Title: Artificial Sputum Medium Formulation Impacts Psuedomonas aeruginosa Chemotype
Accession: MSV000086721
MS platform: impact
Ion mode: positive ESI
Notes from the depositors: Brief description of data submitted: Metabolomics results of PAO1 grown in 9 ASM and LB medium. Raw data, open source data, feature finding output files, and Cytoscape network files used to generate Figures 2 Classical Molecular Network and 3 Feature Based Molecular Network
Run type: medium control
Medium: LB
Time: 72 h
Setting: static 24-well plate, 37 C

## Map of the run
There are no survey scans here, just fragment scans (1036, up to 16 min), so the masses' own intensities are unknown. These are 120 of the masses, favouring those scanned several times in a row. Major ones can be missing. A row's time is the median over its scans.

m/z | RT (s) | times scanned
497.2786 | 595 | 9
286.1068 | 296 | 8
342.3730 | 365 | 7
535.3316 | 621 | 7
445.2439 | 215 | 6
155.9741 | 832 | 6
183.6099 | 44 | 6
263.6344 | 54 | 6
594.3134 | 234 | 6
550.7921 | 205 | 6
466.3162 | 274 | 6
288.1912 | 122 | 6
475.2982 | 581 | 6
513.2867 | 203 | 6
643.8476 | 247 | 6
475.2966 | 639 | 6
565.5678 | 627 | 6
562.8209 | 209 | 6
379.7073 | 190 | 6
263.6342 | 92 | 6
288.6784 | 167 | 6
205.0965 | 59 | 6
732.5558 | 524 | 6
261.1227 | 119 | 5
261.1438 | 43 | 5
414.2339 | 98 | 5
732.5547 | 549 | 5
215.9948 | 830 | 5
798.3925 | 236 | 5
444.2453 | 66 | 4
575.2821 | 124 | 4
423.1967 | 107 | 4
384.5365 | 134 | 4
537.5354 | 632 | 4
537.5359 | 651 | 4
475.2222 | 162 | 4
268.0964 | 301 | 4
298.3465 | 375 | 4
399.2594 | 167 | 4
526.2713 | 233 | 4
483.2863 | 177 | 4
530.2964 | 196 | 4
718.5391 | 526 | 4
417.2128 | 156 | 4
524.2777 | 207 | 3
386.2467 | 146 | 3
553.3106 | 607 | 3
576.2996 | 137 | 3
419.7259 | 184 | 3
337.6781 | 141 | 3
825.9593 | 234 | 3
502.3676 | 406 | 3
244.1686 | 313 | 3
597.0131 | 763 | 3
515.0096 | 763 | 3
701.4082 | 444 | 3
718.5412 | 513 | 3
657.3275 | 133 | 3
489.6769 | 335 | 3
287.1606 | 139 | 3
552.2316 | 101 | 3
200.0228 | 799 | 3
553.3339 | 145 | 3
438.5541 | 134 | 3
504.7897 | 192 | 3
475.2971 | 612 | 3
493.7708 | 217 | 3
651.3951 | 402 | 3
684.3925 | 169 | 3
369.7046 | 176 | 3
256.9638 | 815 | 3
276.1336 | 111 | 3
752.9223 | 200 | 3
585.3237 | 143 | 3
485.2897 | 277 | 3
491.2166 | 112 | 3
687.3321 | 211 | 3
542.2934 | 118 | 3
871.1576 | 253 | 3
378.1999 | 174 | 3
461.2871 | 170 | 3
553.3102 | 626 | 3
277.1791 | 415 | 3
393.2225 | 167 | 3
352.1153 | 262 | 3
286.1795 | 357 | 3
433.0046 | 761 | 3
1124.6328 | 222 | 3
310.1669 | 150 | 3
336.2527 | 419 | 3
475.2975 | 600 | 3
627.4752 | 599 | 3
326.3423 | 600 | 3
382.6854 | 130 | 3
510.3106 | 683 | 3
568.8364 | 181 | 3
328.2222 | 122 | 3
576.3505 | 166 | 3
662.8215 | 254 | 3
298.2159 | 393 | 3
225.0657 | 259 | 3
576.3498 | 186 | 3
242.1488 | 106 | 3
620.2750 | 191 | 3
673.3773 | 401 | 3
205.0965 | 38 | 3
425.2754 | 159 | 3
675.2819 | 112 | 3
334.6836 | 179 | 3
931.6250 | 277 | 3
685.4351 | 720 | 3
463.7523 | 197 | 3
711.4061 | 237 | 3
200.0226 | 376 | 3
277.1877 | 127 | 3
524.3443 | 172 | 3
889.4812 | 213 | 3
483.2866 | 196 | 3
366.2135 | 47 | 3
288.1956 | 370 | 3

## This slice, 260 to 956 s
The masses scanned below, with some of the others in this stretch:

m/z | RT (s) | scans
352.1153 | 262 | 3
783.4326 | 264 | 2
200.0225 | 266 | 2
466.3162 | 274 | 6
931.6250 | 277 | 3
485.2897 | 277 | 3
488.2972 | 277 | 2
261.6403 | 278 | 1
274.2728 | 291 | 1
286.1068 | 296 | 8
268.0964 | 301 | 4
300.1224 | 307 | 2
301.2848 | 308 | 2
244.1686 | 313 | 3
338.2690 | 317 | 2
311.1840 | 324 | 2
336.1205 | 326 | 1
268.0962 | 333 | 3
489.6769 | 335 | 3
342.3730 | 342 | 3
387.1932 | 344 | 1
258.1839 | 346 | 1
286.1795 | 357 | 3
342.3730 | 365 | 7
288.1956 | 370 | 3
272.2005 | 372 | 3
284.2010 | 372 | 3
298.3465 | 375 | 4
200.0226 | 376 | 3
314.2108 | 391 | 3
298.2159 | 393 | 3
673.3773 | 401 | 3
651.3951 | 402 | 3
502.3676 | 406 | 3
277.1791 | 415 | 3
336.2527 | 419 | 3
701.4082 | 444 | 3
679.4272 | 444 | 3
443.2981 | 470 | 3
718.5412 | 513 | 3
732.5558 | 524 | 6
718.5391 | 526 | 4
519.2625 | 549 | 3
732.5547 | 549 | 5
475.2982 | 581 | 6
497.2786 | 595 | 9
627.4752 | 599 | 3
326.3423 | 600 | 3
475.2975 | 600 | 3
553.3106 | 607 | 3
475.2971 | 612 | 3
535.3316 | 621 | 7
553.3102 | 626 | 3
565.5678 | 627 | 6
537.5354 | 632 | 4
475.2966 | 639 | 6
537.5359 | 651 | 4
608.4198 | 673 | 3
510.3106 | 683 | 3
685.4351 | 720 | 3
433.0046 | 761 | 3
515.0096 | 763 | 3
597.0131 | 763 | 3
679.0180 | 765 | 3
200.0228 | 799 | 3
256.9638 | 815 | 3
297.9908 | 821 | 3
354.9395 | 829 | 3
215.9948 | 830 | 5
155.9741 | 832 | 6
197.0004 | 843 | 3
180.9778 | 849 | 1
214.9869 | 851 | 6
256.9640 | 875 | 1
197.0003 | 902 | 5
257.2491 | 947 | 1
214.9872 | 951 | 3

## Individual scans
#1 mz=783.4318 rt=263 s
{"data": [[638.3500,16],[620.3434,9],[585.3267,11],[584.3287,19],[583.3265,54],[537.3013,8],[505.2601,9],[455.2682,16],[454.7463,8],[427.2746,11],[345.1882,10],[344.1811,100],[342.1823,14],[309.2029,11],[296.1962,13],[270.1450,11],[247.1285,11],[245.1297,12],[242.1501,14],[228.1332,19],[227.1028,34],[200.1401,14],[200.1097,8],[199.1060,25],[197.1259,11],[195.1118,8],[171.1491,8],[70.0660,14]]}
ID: Small ions: 171.1491 C9H19N2O+.

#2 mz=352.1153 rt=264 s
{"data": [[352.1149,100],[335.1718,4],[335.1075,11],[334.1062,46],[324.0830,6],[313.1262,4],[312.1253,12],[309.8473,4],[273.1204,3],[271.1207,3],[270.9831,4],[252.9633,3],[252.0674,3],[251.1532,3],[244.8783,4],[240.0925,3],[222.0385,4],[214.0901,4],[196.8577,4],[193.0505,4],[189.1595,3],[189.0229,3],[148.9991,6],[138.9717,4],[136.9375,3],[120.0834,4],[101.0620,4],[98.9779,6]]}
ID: Best ion formula, uncertain: C18H19NNaO5+.
Ranked candidates for C18H19NO5 [M+Na]+:
  4,5-dimethoxy-2-(3-phenylpropanoylamino)benzoic acid, COc1cc(NC(=O)CCc2ccccc2)c(C(=O)O)cc1OC 0.14
  none of these 0.86
Peaks:
  222.0385 C10H8NO5+
  324.0830 C16H15NNaO5+
  334.1062 C18H17NNaO4+
  352.1149 C18H19NNaO5+ (precursor)

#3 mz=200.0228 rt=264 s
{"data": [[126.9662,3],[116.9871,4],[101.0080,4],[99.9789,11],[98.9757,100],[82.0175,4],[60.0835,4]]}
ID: Likely inorganic or metal-containing ion.

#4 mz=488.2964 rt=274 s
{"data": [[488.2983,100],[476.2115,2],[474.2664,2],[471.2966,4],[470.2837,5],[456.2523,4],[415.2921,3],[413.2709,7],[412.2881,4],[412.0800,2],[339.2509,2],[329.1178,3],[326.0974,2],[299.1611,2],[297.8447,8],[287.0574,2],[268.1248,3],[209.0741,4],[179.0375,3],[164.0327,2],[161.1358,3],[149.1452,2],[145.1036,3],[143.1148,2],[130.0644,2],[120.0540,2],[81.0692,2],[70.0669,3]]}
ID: Composition C26H43NNaO6+; not identified further. This scan alone may not settle the call.

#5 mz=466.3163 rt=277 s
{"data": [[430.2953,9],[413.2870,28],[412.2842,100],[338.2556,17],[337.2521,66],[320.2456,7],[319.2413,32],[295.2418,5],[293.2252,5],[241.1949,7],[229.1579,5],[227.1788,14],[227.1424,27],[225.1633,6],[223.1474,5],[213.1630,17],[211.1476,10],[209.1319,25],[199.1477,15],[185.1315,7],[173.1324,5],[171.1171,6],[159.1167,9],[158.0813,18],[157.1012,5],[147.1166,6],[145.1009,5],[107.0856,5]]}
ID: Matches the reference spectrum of glycocholic acid. Formula C26H43NO6, ion [M+H]+, structure CC(CCC(=O)NCC(=O)O)C1CCC2C3C(O)CC4CC(O)CCC4(C)C3CC(O)C12C. Compound class: Steroids and steroid derivatives.
Peaks:
  107.0856 C8H11+
  145.1009 C11H13+
  147.1166 C11H15+
  157.1012 C12H13+
  158.0813 C7H12NO3+ from *C(C)CCC(=O)NCC(=O)O
  159.1167 C12H15+
  171.1171 C13H15+
  173.1324 C13H17+
  185.1315 C14H17+
  199.1477 C15H19+
  209.1319 C16H17+
  211.1476 C16H19+
  213.1630 C16H21+
  223.1474 C17H19+
  225.1633 C17H21+
  227.1424 C16H19O+
  227.1788 C17H23+
  241.1949 C18H25+
  319.2413 C24H31+
  337.2521 C24H33O+
  412.2842 C26H38NO3+
  430.2953 C26H40NO4+

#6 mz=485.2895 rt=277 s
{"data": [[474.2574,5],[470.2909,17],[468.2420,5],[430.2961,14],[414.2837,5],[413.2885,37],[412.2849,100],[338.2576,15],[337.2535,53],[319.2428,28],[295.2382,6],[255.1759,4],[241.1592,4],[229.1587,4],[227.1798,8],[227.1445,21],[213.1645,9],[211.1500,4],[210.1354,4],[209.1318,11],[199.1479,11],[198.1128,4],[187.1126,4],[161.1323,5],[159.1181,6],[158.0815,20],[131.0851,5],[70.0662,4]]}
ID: Small ions: 161.1323 C12H17+, 158.0815 C7H12NO3+.

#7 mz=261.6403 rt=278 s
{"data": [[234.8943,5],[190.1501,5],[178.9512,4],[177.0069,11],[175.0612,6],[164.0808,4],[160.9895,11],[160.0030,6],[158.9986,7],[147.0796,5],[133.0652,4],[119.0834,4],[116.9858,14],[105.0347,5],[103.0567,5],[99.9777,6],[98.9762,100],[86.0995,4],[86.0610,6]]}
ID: Likely inorganic or metal-containing ion.

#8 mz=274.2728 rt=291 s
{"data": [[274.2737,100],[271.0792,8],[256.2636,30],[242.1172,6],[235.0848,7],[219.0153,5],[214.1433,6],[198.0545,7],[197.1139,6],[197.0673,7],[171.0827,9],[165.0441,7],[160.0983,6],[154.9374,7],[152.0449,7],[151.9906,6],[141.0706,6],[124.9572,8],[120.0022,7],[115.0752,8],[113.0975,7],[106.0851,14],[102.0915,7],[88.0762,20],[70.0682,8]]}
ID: Composition C16H36NO2+; not identified further.

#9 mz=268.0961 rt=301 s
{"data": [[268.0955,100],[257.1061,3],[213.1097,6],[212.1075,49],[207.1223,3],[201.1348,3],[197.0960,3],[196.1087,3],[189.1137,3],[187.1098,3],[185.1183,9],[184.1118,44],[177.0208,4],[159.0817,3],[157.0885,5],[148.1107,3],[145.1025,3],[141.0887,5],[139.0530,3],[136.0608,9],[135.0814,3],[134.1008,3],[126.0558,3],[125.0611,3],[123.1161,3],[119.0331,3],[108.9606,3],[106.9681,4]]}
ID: Best ion formula, uncertain: C16H14NO3+. This scan alone may not settle the call.
Peaks:
  139.0530 C11H7+
  184.1118 C13H14N+
  197.0960 C14H13O+
  212.1075 C14H14NO+
  268.0955 C16H14NO3+ (precursor)

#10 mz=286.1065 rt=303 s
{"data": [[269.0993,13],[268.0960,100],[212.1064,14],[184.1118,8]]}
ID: [M+H]+ of C16H15NO4, probably Coumarin 343, O=C(O)c1cc2cc3c4c(c2oc1=O)CCCN4CCC3. Class: Coumarins and derivatives.
Ranked candidates for C16H15NO4 [M+H]+:
  Coumarin 343, O=C(O)c1cc2cc3c4c(c2oc1=O)CCCN4CCC3 0.82
  none of these 0.18
Peaks:
  184.1118 C13H14N+
  212.1064 C14H14NO+
  268.0960 C16H14NO3+

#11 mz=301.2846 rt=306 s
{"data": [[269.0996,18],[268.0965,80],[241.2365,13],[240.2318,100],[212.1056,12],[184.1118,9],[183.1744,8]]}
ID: Tentatively lauramidopropyl dimethylamine oxide, CCCCCCCCCCCC(=O)NCCC[N+](C)(C)[O-] or a related isomer (C17H36N2O2, [M+H]+). Some main peaks are unassigned, so the spectrum may be mixed.

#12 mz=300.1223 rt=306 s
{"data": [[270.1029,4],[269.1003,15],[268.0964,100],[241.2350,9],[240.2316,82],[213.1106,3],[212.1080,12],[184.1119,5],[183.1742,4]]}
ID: C17H18NO4+; most likely C17H17NO4 as [M+H]+. No structure assigned.

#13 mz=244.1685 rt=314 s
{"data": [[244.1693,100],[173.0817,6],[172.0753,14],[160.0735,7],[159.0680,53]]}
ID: C16H22NO+; most likely C16H21NO as [M+H]+. No structure assigned. This scan alone may not settle the call.
Ranked candidates for C16H21NO [M+H]+:
  HHQ, CCCCCCCc1cc(=O)c2ccccc2[nH]1 0.18
  2-(5-methylhexyl)-1H-quinolin-4-one, CC(C)CCCCc1cc(=O)c2ccccc2[nH]1 0.16
  none of these 0.66
Peaks:
  159.0680 C10H9NO+•
  172.0753 C11H10NO+
  244.1693 C16H22NO+ (precursor)

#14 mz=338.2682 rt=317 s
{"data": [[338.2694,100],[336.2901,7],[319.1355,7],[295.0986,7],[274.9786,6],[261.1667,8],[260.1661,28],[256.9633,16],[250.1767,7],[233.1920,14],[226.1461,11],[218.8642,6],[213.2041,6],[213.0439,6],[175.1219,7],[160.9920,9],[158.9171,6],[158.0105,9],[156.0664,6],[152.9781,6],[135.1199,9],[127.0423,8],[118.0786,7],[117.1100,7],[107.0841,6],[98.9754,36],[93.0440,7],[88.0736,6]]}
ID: Best ion formula, uncertain: C20H36NO3+.

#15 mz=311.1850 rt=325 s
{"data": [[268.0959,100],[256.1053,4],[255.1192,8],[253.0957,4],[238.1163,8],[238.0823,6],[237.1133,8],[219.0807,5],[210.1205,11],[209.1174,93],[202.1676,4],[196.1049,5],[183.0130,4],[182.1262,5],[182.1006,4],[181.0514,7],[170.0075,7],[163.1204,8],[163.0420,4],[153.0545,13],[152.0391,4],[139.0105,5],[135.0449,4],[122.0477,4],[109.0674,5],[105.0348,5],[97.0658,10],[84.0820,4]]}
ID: Best ion formula, uncertain: C17H27O5+. This scan alone may not settle the call. Some main peaks are unassigned, so the spectrum may be mixed.

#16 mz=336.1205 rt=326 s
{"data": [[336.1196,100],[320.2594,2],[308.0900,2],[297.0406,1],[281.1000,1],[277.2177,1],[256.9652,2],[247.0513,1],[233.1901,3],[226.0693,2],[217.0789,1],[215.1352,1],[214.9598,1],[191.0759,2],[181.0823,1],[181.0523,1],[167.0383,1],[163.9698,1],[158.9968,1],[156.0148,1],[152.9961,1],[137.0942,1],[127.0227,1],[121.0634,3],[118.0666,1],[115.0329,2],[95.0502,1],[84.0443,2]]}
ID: Best ion formula, uncertain: C18H19NNaO4+. This scan alone may not settle the call.

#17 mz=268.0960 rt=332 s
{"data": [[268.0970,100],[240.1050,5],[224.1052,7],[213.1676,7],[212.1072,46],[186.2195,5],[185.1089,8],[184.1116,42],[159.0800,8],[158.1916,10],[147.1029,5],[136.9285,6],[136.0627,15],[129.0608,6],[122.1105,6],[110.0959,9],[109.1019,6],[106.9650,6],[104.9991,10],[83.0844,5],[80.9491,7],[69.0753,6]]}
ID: Composition C16H14NO3+; not identified further.

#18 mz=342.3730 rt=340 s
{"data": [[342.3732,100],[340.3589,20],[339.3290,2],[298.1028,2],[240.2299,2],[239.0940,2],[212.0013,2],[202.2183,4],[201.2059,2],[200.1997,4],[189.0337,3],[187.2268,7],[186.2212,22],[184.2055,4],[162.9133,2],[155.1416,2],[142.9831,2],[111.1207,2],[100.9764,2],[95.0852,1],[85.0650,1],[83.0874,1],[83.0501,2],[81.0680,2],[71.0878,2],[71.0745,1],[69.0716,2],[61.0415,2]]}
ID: Best ion formula, uncertain: C22H48NO+.

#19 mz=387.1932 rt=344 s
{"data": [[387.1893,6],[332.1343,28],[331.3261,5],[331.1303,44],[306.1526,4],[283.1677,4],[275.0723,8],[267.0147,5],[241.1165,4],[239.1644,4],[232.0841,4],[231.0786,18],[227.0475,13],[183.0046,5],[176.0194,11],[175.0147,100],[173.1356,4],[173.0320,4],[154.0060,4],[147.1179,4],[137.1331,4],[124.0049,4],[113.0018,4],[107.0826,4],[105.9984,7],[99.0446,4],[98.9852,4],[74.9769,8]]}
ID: Best ion formula, uncertain: C21H27N2O5+. This scan alone may not settle the call.

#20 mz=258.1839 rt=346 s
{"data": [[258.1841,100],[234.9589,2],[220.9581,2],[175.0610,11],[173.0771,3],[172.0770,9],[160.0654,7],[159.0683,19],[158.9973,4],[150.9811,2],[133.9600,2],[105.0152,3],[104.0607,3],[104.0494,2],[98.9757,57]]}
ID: C17H24NO+; most likely C17H23NO as [M+H]+. No structure assigned.

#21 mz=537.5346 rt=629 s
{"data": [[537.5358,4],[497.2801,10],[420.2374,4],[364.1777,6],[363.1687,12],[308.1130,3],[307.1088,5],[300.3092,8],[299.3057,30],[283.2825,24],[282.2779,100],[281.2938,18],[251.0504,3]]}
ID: Tentatively N-[2-(hexadecanoylamino)ethyl]hexadecanamide, CCCCCCCCCCCCCCCC(=O)NCCNC(=O)CCCCCCCCCCCCCCC or a related isomer (C34H68N2O2, [M+H]+). Class: Fatty Acyls. This scan alone may not settle the call.
Peaks:
  281.2938 C18H37N2+
  282.2779 C18H36NO+
  299.3057 C18H39N2O+
  537.5358 C34H69N2O2+ (precursor)

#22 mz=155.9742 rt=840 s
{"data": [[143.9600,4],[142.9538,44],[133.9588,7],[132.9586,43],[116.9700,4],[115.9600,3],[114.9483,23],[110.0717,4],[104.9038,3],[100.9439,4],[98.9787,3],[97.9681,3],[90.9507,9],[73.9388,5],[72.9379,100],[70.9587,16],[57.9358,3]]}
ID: Likely inorganic or metal-containing ion.

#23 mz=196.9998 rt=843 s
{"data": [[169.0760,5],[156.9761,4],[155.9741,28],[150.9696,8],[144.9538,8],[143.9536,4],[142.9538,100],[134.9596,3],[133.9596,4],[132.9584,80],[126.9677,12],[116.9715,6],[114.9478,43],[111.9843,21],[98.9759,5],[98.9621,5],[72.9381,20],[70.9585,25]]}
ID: Likely inorganic or metal-containing ion.

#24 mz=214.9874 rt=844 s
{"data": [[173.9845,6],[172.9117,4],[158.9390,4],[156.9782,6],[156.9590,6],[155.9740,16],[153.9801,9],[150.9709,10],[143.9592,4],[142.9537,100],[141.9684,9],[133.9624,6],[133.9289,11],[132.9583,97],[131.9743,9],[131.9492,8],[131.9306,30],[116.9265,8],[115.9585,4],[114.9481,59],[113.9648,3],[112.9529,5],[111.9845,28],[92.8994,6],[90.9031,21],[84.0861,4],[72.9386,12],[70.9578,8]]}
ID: Likely inorganic or metal-containing ion.

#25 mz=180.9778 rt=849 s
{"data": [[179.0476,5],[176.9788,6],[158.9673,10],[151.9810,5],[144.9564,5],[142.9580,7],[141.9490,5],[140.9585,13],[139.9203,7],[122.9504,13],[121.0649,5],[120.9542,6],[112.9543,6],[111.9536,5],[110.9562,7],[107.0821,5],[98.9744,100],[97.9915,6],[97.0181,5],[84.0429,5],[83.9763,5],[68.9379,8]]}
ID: Likely inorganic or metal-containing ion.

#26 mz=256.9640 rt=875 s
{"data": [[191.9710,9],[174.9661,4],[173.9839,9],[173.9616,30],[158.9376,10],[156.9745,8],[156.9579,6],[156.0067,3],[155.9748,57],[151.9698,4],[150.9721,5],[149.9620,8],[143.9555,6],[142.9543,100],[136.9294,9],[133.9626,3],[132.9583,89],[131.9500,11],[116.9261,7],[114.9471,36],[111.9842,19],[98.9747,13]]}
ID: Likely inorganic or metal-containing ion.

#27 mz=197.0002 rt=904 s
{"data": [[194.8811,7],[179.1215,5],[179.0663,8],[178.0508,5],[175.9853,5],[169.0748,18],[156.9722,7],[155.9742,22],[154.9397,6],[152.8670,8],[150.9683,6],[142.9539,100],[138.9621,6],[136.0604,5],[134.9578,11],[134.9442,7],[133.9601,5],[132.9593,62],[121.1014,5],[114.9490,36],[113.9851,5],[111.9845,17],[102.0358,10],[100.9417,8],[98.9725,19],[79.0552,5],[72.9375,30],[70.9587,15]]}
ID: Likely inorganic or metal-containing ion.

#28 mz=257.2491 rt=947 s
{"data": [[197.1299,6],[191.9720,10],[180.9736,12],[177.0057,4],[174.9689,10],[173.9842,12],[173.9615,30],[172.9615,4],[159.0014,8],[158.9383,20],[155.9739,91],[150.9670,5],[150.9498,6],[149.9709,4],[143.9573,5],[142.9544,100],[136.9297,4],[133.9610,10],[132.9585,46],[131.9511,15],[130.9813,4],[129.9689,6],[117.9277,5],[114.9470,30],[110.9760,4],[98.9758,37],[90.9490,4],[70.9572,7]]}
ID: Likely inorganic or metal-containing ion.

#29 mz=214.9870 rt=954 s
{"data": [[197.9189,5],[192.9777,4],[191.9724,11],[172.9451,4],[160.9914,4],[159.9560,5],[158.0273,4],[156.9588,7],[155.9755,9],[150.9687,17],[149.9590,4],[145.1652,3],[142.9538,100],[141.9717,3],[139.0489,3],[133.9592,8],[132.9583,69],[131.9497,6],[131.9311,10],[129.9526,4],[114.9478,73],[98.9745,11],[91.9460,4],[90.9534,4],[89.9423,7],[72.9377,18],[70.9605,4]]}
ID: Likely inorganic or metal-containing ion.

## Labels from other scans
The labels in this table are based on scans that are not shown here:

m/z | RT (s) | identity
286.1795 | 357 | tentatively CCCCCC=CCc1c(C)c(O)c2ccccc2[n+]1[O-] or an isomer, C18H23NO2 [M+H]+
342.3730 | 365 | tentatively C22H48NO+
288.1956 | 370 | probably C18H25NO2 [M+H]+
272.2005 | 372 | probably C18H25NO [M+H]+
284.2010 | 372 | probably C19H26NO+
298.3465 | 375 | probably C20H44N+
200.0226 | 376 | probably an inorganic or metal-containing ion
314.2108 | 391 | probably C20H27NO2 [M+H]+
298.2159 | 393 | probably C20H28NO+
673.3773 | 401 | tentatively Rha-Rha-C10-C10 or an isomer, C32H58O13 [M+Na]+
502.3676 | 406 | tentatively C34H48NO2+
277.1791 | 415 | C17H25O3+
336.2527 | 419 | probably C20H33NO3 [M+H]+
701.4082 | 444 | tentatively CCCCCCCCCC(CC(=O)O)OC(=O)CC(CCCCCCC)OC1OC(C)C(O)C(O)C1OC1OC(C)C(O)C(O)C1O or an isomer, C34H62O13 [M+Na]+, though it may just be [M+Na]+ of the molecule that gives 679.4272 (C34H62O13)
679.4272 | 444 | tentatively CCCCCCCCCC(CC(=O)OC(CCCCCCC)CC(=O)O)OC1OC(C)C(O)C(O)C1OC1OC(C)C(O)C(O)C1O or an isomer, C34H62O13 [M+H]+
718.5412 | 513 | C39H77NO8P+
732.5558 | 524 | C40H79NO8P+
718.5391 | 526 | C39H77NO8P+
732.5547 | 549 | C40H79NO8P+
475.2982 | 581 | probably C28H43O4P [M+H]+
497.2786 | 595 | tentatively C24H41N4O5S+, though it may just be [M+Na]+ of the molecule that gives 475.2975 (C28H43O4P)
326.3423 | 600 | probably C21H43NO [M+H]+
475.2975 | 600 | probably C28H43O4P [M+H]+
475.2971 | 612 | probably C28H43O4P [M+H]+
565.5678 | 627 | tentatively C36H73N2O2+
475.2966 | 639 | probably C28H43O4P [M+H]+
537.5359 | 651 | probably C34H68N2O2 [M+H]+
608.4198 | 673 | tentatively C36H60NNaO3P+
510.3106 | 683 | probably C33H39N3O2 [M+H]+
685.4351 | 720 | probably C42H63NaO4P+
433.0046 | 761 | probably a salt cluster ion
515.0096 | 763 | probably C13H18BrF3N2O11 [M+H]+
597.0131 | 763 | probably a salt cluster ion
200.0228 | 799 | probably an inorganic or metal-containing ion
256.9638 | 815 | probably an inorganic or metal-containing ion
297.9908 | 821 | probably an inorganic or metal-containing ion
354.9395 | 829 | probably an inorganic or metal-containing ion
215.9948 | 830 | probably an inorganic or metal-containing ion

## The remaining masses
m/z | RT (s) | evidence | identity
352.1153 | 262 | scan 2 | tentatively C18H19NNaO5+
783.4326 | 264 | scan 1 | unknown
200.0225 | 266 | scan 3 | probably an inorganic or metal-containing ion
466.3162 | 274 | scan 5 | putatively glycocholic acid, C26H43NO6 [M+H]+
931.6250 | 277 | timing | probably [2M+H]+ of the molecule that gives 466.3162 (putatively glycocholic acid)
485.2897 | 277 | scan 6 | unknown
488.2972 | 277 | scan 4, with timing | probably [M+Na]+ of the molecule that gives 466.3162 (putatively glycocholic acid)
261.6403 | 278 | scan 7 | probably an inorganic or metal-containing ion
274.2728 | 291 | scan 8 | probably C16H36NO2+
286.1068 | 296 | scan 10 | likely Coumarin 343, C16H15NO4 [M+H]+, usually a lab contaminant
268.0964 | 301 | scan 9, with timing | probably [M+H-H2O]+ of the molecule that gives 286.1068 (likely Coumarin 343), usually a lab contaminant
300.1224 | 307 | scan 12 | probably C17H17NO4 [M+H]+
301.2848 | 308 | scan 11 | tentatively lauramidopropyl dimethylamine oxide or an isomer, C17H36N2O2 [M+H]+ (the spectrum may be mixed), usually a lab contaminant
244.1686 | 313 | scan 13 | probably C16H21NO [M+H]+
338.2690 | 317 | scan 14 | tentatively C20H36NO3+
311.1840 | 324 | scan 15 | tentatively C17H27O5+ (the spectrum may be mixed)
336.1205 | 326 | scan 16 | tentatively C18H19NNaO4+
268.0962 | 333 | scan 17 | probably C16H14NO3+
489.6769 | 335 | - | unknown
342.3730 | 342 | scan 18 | tentatively C22H48NO+
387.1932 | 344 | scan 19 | tentatively C21H27N2O5+
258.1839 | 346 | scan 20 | probably C17H23NO [M+H]+
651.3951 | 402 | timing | probably [M+H]+ of the molecule that gives 673.3773 (tentatively Rha-Rha-C10-C10 or an isomer)
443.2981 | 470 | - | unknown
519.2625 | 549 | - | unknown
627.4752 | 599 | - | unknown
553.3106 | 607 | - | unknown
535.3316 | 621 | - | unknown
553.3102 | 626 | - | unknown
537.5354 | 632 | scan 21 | tentatively N-[2-(hexadecanoylamino)ethyl]hexadecanamide or an isomer, C34H68N2O2 [M+H]+, usually a lab contaminant
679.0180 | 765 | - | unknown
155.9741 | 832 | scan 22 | probably an inorganic or metal-containing ion
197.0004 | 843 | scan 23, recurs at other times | probably an inorganic or metal-containing ion (perhaps background, or a peak's tail)
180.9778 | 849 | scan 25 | probably an inorganic or metal-containing ion
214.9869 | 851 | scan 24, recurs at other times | probably an inorganic or metal-containing ion (perhaps background, or a peak's tail)
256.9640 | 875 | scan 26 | probably an inorganic or metal-containing ion
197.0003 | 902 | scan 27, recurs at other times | probably an inorganic or metal-containing ion (perhaps background, or a peak's tail)
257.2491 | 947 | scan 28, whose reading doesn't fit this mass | unknown
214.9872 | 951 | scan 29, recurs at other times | probably an inorganic or metal-containing ion (perhaps background, or a peak's tail)

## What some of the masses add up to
- At 274 s, 3 masses probably come from one molecule, putatively glycocholic acid (C26H43NO6): 466.3162 [M+H]+, 488.2972 [M+Na]+ and 931.6250 [2M+H]+.
- At 296 s, 2 masses probably come from one molecule, likely Coumarin 343 (C16H15NO4), usually a lab contaminant: 286.1068 [M+H]+ and 268.0964 [M+H-H2O]+.
- At 401 s, 2 masses probably come from one molecule, tentatively Rha-Rha-C10-C10 or an isomer (C32H58O13): 673.3773 [M+Na]+ and 651.3951 [M+H]+.